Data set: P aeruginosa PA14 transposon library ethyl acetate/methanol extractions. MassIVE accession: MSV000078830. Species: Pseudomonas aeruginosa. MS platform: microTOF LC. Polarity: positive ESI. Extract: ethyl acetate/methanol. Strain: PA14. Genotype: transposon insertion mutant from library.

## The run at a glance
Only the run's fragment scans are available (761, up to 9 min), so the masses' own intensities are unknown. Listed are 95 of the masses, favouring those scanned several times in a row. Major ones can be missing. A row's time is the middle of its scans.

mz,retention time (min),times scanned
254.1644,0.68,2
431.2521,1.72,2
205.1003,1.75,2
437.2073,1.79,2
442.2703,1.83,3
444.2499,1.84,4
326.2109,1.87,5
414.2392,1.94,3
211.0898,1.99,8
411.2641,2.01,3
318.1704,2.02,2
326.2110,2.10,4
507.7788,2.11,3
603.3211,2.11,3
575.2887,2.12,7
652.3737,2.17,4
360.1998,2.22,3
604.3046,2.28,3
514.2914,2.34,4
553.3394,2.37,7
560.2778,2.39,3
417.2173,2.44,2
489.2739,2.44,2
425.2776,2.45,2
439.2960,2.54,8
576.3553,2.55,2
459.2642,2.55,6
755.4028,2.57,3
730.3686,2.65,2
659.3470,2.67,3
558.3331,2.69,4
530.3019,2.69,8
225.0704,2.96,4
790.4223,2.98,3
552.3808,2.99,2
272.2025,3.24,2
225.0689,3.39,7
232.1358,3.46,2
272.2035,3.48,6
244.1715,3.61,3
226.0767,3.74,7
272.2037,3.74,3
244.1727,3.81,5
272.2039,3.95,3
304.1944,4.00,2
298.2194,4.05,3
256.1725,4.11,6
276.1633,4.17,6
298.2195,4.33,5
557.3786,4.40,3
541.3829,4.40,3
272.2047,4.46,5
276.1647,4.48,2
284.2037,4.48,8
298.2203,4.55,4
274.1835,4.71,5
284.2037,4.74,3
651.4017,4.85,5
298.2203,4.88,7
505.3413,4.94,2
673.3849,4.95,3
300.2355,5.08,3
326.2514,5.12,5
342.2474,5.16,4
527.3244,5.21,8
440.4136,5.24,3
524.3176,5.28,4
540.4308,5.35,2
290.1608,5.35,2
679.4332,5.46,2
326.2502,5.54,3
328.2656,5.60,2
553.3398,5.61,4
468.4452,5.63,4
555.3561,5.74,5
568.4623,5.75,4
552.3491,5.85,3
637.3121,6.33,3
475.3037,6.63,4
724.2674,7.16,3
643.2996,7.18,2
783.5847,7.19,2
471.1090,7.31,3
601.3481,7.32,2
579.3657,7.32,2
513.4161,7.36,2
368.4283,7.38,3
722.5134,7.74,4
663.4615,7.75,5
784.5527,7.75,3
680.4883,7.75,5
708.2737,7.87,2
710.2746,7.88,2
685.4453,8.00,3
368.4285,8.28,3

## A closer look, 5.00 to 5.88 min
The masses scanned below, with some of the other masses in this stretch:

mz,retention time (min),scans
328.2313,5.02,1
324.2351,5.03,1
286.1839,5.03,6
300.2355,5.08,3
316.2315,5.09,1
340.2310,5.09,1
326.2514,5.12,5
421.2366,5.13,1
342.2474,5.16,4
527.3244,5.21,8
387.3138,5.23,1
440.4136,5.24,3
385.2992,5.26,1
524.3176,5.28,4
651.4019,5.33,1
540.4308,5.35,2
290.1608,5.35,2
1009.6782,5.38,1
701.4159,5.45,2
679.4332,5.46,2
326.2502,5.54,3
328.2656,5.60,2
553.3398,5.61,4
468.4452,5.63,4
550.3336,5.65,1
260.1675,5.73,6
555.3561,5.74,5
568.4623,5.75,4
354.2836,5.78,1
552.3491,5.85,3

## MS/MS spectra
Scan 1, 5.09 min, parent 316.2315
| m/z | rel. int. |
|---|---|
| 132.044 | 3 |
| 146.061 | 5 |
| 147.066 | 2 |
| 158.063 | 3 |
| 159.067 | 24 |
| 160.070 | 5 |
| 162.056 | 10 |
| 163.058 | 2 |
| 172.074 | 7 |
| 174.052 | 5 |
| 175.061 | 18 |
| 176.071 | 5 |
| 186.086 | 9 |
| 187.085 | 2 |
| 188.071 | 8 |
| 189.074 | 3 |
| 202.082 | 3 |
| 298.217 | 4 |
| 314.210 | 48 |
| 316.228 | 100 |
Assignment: Ion C20H30NO2+, likely [M+H]+ of C20H29NO2; structure open.

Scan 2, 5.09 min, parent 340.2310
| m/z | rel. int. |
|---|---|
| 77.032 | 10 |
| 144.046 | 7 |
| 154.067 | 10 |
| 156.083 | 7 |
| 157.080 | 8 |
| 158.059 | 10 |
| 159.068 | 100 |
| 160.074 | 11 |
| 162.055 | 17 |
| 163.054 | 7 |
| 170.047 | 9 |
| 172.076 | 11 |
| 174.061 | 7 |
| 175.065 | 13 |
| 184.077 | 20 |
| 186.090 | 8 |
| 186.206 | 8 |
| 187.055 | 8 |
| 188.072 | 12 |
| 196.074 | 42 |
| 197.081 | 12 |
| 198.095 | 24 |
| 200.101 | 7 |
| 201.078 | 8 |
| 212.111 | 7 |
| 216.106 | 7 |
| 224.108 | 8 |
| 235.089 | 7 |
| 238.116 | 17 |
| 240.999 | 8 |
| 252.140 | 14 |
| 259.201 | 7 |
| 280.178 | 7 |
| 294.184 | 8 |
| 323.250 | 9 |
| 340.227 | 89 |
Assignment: Ion formula probably C22H30NO2+. This scan alone may not settle the call. Estimated probability 0.81.
Ranked candidates for C22H29NO2 [M+H]+: 3-oct-2-enoyl-4-pentyl-1H-quinolin-2-one, CCCCCC=CC(=O)c1c(CCCCC)c2ccccc2[nH]c1=O, p=0.22 | other, p=0.78

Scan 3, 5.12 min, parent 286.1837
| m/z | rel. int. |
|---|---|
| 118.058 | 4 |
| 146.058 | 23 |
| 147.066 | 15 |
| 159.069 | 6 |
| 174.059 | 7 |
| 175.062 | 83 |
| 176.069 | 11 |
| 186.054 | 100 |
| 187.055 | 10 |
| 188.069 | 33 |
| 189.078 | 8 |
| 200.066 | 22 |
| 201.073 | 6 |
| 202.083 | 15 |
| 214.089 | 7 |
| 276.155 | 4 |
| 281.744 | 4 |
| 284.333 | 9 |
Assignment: Likely calcium adduct ion: CaC15H29NNa+. Estimated probability 0.79.

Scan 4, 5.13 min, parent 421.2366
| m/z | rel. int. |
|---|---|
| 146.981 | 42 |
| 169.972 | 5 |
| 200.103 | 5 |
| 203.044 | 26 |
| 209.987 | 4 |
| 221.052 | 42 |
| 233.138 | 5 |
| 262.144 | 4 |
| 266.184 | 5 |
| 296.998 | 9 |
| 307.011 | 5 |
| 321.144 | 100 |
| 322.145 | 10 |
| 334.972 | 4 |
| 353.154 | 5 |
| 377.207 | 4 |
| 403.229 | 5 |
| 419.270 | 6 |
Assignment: [M+Na]+ of C18H39O7P; a weak lead is Tri(butoxyethyl)phosphate, CCCCOCCOP(=O)(OCCOCCCC)OCCOCCCC or something close to it. This scan alone may not settle the call. Estimated probability 0.60.
Ranked candidates for C18H39O7P [M+Na]+: Tri(butoxyethyl)phosphate, CCCCOCCOP(=O)(OCCOCCCC)OCCOCCCC, p=0.46 | other, p=0.54

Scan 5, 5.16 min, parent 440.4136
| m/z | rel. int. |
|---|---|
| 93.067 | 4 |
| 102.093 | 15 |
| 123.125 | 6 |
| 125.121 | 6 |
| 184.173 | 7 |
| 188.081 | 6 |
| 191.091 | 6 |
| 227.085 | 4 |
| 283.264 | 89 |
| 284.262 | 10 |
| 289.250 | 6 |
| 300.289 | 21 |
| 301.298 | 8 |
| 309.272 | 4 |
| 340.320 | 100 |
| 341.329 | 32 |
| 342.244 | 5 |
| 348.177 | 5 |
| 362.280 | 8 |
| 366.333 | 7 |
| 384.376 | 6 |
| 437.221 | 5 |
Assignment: Ion C27H54NO3+, likely [M+H]+ of C27H53NO3; structure open. Estimated probability 0.89. Likely class: Fatty Acyls. This scan alone may not settle the call.
Ranked candidates for C27H53NO3 [M+H]+: CCCCCCCCCCCCCCCC(=O)OCCN1C(C)(C)CC(O)CC1(C)C (in silico), p=0.19 | other, p=0.81

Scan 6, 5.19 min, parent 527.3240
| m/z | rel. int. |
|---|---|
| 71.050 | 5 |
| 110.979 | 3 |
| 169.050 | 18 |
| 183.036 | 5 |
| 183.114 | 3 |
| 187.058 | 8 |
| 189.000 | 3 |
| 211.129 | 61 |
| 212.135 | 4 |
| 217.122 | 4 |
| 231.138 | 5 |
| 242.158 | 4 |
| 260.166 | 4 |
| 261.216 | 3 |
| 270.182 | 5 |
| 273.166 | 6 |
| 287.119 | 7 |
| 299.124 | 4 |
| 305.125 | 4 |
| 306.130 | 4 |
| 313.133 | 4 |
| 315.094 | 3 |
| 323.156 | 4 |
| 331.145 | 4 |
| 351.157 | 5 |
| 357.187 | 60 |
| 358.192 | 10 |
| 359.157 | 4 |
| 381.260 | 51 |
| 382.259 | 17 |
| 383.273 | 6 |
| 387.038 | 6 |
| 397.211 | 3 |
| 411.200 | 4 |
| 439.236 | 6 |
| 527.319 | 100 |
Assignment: [M+Na]+ of C26H48O9; probably Rha-C10-C10, CCCCCCCC(CC(=O)O)OC(=O)CC(CCCCCCC)OC1OC(C)C(O)C(O)C1O or a near isomer. Estimated probability 0.77.

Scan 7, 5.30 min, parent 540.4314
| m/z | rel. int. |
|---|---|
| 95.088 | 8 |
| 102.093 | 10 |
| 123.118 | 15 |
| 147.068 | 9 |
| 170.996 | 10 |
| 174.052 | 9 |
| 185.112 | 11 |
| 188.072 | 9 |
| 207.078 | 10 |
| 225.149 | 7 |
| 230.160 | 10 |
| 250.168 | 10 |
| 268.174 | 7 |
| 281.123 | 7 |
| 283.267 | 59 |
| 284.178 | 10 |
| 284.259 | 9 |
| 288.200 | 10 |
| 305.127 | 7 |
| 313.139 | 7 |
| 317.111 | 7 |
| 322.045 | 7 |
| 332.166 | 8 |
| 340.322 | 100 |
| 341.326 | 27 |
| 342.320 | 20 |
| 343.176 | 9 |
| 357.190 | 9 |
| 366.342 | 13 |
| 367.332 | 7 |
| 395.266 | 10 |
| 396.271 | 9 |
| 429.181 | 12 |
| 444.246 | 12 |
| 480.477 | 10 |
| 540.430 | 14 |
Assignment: The ion is C31H58NO6+. This scan alone may not settle the call.

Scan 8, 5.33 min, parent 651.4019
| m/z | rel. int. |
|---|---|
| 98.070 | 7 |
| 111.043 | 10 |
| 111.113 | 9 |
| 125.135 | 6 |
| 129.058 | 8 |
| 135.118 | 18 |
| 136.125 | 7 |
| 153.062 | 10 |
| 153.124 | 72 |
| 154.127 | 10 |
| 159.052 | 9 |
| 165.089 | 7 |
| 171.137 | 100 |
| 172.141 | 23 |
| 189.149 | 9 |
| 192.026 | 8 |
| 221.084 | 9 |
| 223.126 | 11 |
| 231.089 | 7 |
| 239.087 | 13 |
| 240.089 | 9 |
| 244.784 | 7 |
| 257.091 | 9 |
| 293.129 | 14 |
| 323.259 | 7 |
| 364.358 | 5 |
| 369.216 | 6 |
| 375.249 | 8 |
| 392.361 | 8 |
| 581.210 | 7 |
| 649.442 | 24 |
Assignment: Ion formula probably C32H59O13+. This scan alone may not settle the call. Estimated probability 0.88.
Ranked candidates for C32H58O13 [M+H]+: CCCCCCCC(CC(=O)O)OC(=O)CC(CCCCCCC)OC1OC(C)C(O)C(OC2OC(C)C(O)C(O)C2O)C1O, p=0.28 | Rha-Rha-C10-C10, CCCCCCCC(CC(=O)O)OC(=O)CC(CCCCCCC)OC1OC(C)C(O)C(O)C1OC1OC(C)C(O)C(O)C1O, p=0.23 | other, p=0.49

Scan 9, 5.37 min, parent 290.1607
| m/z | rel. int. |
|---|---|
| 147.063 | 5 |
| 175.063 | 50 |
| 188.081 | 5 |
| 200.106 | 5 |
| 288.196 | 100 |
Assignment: Ion formula probably C14H20N5O2+. Much of the strong signal is not assigned to this ion.

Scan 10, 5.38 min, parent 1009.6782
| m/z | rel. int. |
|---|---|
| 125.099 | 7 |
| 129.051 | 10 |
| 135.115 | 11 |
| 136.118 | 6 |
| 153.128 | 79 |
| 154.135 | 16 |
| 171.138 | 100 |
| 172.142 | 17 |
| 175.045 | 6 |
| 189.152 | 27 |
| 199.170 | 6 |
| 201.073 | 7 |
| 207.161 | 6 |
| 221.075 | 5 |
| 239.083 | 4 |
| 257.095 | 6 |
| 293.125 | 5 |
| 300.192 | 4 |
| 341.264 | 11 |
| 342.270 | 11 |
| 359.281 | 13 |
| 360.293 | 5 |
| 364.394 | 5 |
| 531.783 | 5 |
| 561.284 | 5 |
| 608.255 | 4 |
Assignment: [2M+H]+ of C26H48O9; probably Rha-C10-C10, CCCCCCCC(CC(=O)O)OC(=O)CC(CCCCCCC)OC1OC(C)C(O)C(O)C1O or a near isomer. Another ion of the same compound would help confirm this. Estimated probability 0.70.

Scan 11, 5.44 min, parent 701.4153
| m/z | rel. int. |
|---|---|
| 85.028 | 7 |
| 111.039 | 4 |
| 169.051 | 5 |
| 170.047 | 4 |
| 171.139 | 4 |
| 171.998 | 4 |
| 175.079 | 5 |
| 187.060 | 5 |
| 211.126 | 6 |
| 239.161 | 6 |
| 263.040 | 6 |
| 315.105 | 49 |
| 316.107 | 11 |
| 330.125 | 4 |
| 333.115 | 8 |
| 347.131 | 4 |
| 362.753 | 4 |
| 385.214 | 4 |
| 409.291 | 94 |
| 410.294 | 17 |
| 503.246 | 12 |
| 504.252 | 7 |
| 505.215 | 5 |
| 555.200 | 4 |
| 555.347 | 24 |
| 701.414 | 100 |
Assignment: Ion C34H62NaO13+, likely [M+Na]+ of C34H62O13; structure open. Estimated probability 0.92. Likely class: Fatty Acyls.

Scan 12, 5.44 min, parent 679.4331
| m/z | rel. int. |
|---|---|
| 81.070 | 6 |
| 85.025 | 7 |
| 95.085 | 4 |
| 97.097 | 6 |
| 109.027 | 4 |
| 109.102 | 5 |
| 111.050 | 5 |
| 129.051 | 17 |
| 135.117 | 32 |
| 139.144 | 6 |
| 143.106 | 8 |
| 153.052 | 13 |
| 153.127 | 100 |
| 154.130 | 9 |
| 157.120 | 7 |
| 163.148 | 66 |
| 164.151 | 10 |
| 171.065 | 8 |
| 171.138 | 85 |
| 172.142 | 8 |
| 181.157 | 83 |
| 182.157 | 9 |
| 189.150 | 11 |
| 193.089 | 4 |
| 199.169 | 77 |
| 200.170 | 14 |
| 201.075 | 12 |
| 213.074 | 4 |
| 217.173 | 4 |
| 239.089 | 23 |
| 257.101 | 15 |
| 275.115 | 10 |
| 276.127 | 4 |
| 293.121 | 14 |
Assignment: Comes out with scan 11, and the two masses fit one molecule, C34H62O13, as [M+Na]+ there and [M+H]+ here. [M+H]+ of C34H62O13; a weak lead is CCCCCCCCCC(CC(=O)OC(CCCCCCC)CC(=O)O)OC1OC(C)C(O)C(O)C1OC1OC(C)C(O)C(O)C1O or something close to it. Estimated probability 0.52.
Ranked candidates for C34H62O13 [M+H]+: CCCCCCCCCC(CC(=O)OC(CCCCCCC)CC(=O)O)OC1OC(C)C(O)C(O)C1OC1OC(C)C(O)C(O)C1O, p=0.18 | CCCCCCCCCC(CC(=O)O)OC(=O)CC(CCCCCCC)OC1OC(C)C(O)C(O)C1OC1OC(C)C(O)C(O)C1O, p=0.14 | other, p=0.68

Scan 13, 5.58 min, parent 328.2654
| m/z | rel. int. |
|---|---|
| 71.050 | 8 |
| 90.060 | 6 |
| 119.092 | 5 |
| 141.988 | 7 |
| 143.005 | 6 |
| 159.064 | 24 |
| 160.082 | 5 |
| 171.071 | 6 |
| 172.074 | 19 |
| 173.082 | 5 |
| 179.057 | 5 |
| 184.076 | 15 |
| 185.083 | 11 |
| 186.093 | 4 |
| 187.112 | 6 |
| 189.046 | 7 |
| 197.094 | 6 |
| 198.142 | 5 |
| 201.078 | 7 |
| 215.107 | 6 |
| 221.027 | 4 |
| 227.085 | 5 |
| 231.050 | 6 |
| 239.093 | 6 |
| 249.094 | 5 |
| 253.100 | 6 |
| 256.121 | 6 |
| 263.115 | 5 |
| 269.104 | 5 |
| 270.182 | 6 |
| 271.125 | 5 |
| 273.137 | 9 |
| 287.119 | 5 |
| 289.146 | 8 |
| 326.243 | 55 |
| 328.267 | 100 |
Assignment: Ion formula probably C22H34NO+. This scan alone may not settle the call.

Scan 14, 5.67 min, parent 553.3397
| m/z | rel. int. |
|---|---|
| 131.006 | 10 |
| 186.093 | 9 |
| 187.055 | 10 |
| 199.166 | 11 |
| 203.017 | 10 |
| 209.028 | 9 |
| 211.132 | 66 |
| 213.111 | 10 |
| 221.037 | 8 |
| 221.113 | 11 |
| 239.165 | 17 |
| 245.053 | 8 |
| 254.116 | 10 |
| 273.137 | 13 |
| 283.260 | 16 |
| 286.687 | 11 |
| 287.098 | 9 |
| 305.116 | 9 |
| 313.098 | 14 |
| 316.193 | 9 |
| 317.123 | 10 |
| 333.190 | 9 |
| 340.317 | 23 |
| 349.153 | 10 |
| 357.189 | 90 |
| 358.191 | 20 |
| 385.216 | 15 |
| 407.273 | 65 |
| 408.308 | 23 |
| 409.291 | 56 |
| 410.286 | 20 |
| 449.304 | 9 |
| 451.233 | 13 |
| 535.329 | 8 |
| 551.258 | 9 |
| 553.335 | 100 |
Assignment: Ion formula probably C28H50NaO9+. This scan alone may not settle the call. Estimated probability 0.66.
Ranked candidates for C28H50O9 [M+Na]+: CCCCCCCC=CC(CC(=O)O)OC(=O)CC(CCCCCCC)OC1OC(C)C(O)C(O)C1O (in silico), p=0.06 | CCCCC=CCCCC(CC(=O)OC(CCCCCCC)CC(=O)O)OC1OC(C)C(O)C(O)C1O, p=0.05 | other, p=0.89

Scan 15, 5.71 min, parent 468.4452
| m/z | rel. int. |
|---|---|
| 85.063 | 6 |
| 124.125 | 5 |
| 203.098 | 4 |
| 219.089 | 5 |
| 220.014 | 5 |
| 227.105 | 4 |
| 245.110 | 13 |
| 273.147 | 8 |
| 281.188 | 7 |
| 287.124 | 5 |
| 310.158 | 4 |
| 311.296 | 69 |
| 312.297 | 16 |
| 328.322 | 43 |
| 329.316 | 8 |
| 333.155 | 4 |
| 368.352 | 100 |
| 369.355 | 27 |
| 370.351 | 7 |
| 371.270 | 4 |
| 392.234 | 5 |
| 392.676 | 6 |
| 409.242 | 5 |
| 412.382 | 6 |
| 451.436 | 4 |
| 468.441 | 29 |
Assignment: [M+H]+ of C29H57NO3; a weak lead is CCCCCCCCCCCCCCCCCC(=O)OCCN1C(C)(C)CC(O)CC1(C)C or something close to it. Estimated probability 0.69. Likely class: Fatty Acyls. This scan alone may not settle the call.

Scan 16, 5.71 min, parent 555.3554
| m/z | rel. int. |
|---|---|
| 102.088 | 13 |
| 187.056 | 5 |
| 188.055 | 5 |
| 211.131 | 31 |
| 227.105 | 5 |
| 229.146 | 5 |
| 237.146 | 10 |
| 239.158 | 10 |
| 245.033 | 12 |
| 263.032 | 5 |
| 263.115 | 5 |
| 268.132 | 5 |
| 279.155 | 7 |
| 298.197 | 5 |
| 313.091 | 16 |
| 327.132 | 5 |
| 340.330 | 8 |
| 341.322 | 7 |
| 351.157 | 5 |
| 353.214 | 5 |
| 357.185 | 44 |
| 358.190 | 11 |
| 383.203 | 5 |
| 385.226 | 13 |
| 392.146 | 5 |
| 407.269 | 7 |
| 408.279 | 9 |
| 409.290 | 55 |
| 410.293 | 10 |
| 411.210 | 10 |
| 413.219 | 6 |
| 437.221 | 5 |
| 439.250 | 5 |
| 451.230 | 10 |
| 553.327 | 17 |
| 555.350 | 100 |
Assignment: Ion C28H52NaO9+, likely [M+Na]+ of C28H52O9; structure open. This scan alone may not settle the call. Estimated probability 0.82.
Ranked candidates for C28H52O9 [M+Na]+: CCCCCCCCCC(CC(=O)O)OC(=O)CC(CCCCCCC)OC1OC(C)C(O)C(O)C1O, p=0.34 | CCCCCCCCCC(CC(=O)OC(CCCCCCC)CC(=O)O)OC1OC(C)C(O)C(O)C1O, p=0.11 | other, p=0.55

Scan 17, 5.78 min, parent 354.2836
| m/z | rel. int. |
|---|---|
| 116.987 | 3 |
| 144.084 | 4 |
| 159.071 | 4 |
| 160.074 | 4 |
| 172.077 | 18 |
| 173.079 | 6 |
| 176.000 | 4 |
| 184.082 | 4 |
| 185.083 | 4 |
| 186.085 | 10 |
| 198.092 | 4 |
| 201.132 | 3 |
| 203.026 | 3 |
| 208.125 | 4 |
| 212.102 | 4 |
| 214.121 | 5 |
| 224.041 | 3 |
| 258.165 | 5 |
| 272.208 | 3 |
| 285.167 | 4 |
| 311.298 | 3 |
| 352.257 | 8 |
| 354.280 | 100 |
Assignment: Ion formula probably C24H36NO+. This scan alone may not settle the call.

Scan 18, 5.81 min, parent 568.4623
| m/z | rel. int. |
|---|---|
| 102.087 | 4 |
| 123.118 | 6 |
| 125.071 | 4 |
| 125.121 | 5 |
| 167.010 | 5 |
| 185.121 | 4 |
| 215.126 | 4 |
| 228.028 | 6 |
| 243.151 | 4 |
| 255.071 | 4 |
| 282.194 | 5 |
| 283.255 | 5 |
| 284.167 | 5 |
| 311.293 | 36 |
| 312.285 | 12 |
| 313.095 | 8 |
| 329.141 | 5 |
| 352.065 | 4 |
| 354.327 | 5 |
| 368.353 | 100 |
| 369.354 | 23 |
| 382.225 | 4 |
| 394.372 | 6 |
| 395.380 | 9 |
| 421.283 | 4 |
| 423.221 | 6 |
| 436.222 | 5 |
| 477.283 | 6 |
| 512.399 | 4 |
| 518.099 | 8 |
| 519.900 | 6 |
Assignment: Ion C33H62NO6+, likely [M+H]+ of C33H61NO6; structure open. This scan alone may not settle the call. Estimated probability 0.82.
Ranked candidates for C33H61NO6 [M+H]+: CCCCCCCCCCCCCCCCCC(=O)OCCN1C(C)(C)CC(OC(=O)CCC(=O)O)CC1(C)C (in silico), p=0.18 | other, p=0.82

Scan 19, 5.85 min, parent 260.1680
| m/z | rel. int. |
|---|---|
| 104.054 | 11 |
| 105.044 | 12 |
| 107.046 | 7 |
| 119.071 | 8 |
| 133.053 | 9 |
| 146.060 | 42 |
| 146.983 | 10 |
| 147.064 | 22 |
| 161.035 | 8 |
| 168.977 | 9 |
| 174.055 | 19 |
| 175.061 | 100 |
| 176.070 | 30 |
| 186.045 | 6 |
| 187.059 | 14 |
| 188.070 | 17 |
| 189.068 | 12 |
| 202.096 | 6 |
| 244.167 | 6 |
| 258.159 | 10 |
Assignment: [M+H]+ of C16H21NO2; probably 2-heptyl-3-hydroxy-4(1H)-Quinolone, CCCCCCCc1nc2ccccc2c(O)c1O or a near isomer. Estimated probability 0.71.
Ranked candidates for C16H21NO2 [M+H]+: 2-heptyl-3-hydroxy-4(1H)-Quinolone, CCCCCCCc1nc2ccccc2c(O)c1O, p=0.44 | other, p=0.56

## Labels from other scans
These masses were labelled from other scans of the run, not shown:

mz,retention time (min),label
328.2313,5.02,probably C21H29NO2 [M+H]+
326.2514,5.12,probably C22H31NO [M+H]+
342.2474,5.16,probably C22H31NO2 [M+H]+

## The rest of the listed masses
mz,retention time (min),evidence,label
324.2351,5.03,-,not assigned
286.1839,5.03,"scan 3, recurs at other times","probably a calcium adduct ion (perhaps background, or a peak's tail)"
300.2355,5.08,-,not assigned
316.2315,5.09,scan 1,probably C20H29NO2 [M+H]+
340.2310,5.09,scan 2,tentatively C22H30NO2+
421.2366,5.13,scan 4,"tentatively Tri(butoxyethyl)phosphate or an isomer, C18H39O7P [M+Na]+, usually a lab contaminant"
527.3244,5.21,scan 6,"likely Rha-C10-C10 or an isomer, C26H48O9 [M+Na]+"
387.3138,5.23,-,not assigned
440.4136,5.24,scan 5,probably C27H53NO3 [M+H]+
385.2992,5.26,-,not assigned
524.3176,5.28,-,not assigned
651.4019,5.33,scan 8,tentatively C32H59O13+
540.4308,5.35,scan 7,probably C31H58NO6+
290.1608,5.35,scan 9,tentatively C14H20N5O2+ (the spectrum may be mixed)
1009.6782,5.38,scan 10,"likely Rha-C10-C10 or an isomer, C26H48O9 [2M+H]+"
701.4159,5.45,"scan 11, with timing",probably [M+Na]+ of the molecule that gives 679.4332 (C34H62O13)
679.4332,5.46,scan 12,"tentatively CCCCCCCCCC(CC(=O)OC(CCCCCCC)CC(=O)O)OC1OC(C)C(O)C(O)C1OC1OC(C)C(O)C(O)C1O or an isomer, C34H62O13 [M+H]+"
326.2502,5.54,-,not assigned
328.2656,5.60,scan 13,tentatively C22H34NO+
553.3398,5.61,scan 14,tentatively C28H50NaO9+
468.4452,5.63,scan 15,"tentatively CCCCCCCCCCCCCCCCCC(=O)OCCN1C(C)(C)CC(O)CC1(C)C or an isomer, C29H57NO3 [M+H]+, usually a lab contaminant"
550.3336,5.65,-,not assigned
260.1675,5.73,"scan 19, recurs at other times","likely 2-heptyl-3-hydroxy-4(1H)-Quinolone or an isomer, C16H21NO2 [M+H]+ (perhaps background, or a peak's tail)"
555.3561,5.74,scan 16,probably C28H52O9 [M+Na]+
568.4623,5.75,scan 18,probably C33H61NO6 [M+H]+
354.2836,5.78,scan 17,tentatively C24H36NO+
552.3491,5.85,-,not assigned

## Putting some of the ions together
- At 5.46 min, 2 masses probably come from one molecule, tentatively CCCCCCCCCC(CC(=O)OC(CCCCCCC)CC(=O)O)OC1OC(C)C(O)C(O)C1OC1OC(C)C(O)C(O)C1O or an isomer (C34H62O13): 679.4332 [M+H]+ and 701.4159 [M+Na]+.